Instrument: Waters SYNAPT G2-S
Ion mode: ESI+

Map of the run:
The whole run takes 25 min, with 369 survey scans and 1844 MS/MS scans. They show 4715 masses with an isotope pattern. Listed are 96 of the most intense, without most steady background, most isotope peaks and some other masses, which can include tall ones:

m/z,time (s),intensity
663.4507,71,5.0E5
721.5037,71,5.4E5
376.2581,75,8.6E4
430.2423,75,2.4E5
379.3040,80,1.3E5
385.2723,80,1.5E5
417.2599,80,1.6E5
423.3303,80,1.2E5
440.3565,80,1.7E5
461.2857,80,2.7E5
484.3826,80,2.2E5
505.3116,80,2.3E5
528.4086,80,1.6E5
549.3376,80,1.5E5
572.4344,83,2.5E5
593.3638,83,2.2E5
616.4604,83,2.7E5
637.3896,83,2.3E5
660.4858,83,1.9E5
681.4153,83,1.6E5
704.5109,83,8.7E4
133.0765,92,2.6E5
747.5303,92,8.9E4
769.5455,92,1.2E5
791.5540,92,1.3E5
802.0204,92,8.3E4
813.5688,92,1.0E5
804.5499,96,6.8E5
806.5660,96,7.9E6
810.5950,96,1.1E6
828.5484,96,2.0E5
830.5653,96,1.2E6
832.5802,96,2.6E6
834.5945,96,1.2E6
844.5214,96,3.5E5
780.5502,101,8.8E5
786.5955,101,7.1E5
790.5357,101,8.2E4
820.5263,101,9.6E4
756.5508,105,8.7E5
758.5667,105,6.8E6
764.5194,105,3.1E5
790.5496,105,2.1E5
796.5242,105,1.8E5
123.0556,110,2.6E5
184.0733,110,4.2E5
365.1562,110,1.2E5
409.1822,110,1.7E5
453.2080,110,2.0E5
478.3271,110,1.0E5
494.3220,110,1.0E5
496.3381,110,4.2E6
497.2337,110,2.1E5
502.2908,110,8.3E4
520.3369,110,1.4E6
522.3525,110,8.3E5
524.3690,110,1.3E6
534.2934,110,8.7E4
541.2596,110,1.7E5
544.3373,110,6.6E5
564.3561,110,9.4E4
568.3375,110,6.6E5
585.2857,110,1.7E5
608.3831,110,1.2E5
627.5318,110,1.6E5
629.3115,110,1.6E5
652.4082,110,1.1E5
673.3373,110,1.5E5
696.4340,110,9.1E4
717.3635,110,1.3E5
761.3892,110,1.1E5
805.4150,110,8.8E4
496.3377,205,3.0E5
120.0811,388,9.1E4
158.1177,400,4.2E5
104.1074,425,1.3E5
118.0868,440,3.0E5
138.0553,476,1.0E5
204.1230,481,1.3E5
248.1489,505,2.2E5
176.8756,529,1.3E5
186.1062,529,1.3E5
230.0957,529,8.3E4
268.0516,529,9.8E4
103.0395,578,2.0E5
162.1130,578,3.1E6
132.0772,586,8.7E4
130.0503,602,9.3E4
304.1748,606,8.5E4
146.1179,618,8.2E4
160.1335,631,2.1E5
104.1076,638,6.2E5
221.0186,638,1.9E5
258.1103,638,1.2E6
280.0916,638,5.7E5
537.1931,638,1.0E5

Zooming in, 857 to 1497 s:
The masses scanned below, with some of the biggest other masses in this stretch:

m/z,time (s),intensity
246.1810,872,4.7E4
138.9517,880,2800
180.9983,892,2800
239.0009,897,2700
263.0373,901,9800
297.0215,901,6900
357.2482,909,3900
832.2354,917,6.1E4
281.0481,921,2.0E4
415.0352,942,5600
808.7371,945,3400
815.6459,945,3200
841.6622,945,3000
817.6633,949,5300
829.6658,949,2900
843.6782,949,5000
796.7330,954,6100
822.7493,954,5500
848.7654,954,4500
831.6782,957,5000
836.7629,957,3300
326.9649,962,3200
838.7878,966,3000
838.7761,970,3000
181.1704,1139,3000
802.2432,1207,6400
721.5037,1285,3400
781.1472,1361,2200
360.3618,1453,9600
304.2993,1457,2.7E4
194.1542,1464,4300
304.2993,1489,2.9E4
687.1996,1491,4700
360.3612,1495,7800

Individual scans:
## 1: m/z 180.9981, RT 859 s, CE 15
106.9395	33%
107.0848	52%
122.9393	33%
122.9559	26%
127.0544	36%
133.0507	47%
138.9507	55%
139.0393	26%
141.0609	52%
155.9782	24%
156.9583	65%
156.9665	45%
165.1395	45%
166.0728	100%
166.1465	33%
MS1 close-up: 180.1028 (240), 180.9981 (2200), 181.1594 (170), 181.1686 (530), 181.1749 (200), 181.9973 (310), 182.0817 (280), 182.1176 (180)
No annotation. The spectrum may be mixed.

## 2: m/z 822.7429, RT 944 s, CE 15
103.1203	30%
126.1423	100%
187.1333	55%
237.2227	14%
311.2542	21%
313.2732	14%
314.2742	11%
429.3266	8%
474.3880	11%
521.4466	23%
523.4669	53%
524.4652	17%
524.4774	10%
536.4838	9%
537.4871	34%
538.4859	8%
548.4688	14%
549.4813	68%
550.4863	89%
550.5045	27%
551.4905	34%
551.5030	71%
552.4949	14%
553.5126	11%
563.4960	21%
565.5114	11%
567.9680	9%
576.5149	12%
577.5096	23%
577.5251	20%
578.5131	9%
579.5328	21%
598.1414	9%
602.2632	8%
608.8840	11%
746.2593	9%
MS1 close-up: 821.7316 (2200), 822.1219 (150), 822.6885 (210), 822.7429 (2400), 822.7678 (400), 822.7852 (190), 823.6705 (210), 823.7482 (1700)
Ion formula probably C51H98NO6+. What was isolated is the M+2 isotope of that ion. The spectrum may be mixed.

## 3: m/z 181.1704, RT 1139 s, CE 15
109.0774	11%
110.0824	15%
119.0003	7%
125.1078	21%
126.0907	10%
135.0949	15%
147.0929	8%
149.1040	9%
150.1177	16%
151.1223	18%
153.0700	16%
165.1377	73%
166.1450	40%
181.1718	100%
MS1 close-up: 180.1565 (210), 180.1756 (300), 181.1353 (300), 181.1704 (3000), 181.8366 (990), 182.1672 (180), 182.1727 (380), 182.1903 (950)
Low-mass fragments fit 125.1078 C7H13N2+. The spectrum may be mixed.

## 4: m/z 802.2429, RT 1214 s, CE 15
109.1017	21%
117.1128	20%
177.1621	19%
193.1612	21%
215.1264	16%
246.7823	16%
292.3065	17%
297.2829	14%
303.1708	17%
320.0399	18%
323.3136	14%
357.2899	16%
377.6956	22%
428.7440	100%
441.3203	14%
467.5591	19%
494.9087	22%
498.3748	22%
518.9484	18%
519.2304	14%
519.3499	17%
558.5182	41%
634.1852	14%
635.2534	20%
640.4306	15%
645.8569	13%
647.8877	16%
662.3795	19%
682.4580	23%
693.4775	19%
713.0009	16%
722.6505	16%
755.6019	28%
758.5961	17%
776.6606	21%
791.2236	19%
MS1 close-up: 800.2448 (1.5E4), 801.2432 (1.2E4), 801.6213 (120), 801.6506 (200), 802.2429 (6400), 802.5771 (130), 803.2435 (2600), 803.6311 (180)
Low-mass fragments fit 117.1128 C4H13N4+, 109.1017 C8H13+.

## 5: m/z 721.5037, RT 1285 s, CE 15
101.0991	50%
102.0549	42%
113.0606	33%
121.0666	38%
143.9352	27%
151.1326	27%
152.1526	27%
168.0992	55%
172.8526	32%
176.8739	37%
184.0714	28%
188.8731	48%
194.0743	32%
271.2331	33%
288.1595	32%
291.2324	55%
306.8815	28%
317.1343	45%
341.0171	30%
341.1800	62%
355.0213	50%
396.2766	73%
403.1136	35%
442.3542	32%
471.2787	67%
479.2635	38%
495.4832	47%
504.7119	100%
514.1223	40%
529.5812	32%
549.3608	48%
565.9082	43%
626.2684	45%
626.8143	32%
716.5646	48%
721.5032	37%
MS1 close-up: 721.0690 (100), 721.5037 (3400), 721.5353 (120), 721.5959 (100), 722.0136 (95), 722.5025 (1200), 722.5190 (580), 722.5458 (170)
Low-mass fragments fit 113.0606 C6H9O2+, 102.0549 C4H8NO2+.

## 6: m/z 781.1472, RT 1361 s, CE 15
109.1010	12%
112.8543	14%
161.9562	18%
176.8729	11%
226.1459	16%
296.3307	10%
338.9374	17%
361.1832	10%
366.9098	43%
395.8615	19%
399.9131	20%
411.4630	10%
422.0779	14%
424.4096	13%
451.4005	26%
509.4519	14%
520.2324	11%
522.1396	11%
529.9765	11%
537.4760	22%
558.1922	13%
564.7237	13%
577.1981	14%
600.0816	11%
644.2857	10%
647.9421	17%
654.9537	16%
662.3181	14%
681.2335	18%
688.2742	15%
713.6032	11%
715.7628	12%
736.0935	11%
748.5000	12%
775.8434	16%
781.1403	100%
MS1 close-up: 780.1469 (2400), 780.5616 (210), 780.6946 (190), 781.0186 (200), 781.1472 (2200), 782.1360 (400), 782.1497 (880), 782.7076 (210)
Low-mass fragments fit 109.1010 C8H13+. The spectrum may be mixed.

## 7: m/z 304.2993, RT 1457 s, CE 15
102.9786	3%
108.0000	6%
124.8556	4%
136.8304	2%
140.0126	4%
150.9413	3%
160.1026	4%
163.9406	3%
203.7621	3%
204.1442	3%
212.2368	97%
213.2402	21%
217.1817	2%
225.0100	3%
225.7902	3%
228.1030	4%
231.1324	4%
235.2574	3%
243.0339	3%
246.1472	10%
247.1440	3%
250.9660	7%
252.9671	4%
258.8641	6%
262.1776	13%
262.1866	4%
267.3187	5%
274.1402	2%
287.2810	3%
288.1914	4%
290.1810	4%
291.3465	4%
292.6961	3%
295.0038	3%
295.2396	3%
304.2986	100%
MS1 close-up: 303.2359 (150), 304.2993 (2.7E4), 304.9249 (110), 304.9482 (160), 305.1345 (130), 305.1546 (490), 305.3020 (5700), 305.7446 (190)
[M]+ of C21H38N; a weak lead is Benzododecinium, CCCCCCCCCCCC[N+](C)(C)Cc1ccccc1 or something close to it. Class: Benzene and substituted derivatives.
Annotated peaks: 212.2368 = C14H30N+ loss of C7H8; 304.2986 = C21H38N+ precursor

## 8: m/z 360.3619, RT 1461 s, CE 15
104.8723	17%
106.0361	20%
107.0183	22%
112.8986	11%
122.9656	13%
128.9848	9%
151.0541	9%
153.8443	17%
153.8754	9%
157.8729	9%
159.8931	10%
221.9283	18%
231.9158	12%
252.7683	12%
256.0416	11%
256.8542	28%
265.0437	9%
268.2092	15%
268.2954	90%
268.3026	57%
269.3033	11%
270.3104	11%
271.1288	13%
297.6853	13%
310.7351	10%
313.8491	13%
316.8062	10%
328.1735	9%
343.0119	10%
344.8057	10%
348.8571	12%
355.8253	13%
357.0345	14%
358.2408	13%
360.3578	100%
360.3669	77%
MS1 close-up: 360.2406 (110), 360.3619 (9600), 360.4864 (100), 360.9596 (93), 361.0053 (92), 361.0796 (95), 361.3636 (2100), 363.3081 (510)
Ion formula probably C25H46N+. Much of the strong signal is not assigned to this ion.

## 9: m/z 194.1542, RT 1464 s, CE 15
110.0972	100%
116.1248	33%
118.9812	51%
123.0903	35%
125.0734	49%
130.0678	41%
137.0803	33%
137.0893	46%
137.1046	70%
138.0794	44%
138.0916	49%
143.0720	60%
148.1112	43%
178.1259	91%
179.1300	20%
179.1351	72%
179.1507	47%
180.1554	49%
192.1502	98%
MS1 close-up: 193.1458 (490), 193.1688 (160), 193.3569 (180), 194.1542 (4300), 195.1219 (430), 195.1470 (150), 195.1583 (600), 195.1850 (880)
Ion formula probably C12H20NO+. This scan alone may not settle the call. Much of the strong signal is not assigned to this ion.

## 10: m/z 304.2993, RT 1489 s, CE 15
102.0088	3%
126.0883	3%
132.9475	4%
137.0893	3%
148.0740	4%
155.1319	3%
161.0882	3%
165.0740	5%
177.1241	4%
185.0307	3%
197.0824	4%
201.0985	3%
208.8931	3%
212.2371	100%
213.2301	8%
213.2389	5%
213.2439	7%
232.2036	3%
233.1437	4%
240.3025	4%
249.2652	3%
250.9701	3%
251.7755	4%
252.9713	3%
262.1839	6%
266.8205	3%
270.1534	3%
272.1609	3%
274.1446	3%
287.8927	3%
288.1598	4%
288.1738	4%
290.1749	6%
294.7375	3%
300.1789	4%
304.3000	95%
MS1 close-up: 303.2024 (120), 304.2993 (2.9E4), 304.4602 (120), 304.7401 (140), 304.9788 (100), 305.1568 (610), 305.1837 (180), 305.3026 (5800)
[M]+ of C21H38N; a weak lead is Benzododecinium, CCCCCCCCCCCC[N+](C)(C)Cc1ccccc1 or something close to it. Class: Benzene and substituted derivatives.
Annotated peaks: 212.2371 = C14H30N+ loss of C7H8; 304.3000 = C21H38N+ precursor

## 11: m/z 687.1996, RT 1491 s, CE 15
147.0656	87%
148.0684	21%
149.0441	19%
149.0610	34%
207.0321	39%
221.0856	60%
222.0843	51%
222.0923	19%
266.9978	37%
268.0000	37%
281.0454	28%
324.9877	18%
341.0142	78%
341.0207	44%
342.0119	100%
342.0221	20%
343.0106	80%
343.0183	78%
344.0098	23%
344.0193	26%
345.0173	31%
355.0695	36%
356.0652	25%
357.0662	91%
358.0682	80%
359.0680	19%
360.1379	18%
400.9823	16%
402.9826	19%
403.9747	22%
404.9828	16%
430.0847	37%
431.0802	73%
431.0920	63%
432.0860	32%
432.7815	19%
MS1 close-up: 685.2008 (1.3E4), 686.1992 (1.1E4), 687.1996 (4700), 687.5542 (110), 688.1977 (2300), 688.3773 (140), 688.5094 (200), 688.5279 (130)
Likely siloxane background ion. This scan alone may not settle the call.

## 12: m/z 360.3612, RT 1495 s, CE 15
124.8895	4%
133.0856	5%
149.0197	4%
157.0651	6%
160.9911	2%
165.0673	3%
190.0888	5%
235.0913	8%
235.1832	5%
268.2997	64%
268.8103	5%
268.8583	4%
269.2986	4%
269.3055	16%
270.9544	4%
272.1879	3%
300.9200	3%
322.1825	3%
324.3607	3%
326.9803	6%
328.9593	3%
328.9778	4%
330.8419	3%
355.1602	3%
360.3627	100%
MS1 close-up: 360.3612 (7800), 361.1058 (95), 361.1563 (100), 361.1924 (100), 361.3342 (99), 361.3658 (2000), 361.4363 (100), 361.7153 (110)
[M]+ of C25H46N; a weak lead is Cetalkonium, CCCCCCCCCCCCCCCC[N+](C)(C)Cc1ccccc1 or something close to it. Class: Benzene and substituted derivatives.
Annotated peaks: 268.2997 = C18H38N+ loss of C7H8; 360.3627 = C25H46N+ precursor

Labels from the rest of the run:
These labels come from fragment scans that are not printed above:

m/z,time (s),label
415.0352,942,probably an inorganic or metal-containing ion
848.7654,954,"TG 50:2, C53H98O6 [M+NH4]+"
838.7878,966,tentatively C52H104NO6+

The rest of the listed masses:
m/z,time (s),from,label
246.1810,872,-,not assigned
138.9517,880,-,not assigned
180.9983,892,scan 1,not assigned
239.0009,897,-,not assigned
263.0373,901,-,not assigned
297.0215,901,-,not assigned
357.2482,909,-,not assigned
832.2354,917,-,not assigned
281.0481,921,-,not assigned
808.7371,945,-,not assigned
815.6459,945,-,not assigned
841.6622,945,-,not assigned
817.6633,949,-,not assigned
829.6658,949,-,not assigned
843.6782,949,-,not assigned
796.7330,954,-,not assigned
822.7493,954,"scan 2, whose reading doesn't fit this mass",not assigned
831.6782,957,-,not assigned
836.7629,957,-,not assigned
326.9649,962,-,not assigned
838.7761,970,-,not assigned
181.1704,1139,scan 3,not assigned
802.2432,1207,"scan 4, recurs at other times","not assigned (perhaps background, or a peak's tail)"
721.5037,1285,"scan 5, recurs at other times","not assigned (perhaps background, or a peak's tail)"
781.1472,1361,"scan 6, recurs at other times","not assigned (perhaps background, or a peak's tail)"
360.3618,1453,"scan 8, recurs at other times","tentatively C25H46N+ (the spectrum may be mixed) (perhaps background, or a peak's tail)"
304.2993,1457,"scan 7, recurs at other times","tentatively Benzododecinium or an isomer, C21H38N [M]+, usually a lab contaminant (perhaps background, or a peak's tail)"
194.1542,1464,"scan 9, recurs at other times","tentatively C12H20NO+ (the spectrum may be mixed) (perhaps background, or a peak's tail)"
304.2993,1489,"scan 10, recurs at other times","tentatively Benzododecinium or an isomer, C21H38N [M]+, usually a lab contaminant (perhaps background, or a peak's tail)"
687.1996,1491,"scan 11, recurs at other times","probably a siloxane background ion (perhaps background, or a peak's tail)"
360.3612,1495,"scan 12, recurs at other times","tentatively Cetalkonium or an isomer, C25H46N [M]+, usually a lab contaminant (perhaps background, or a peak's tail)"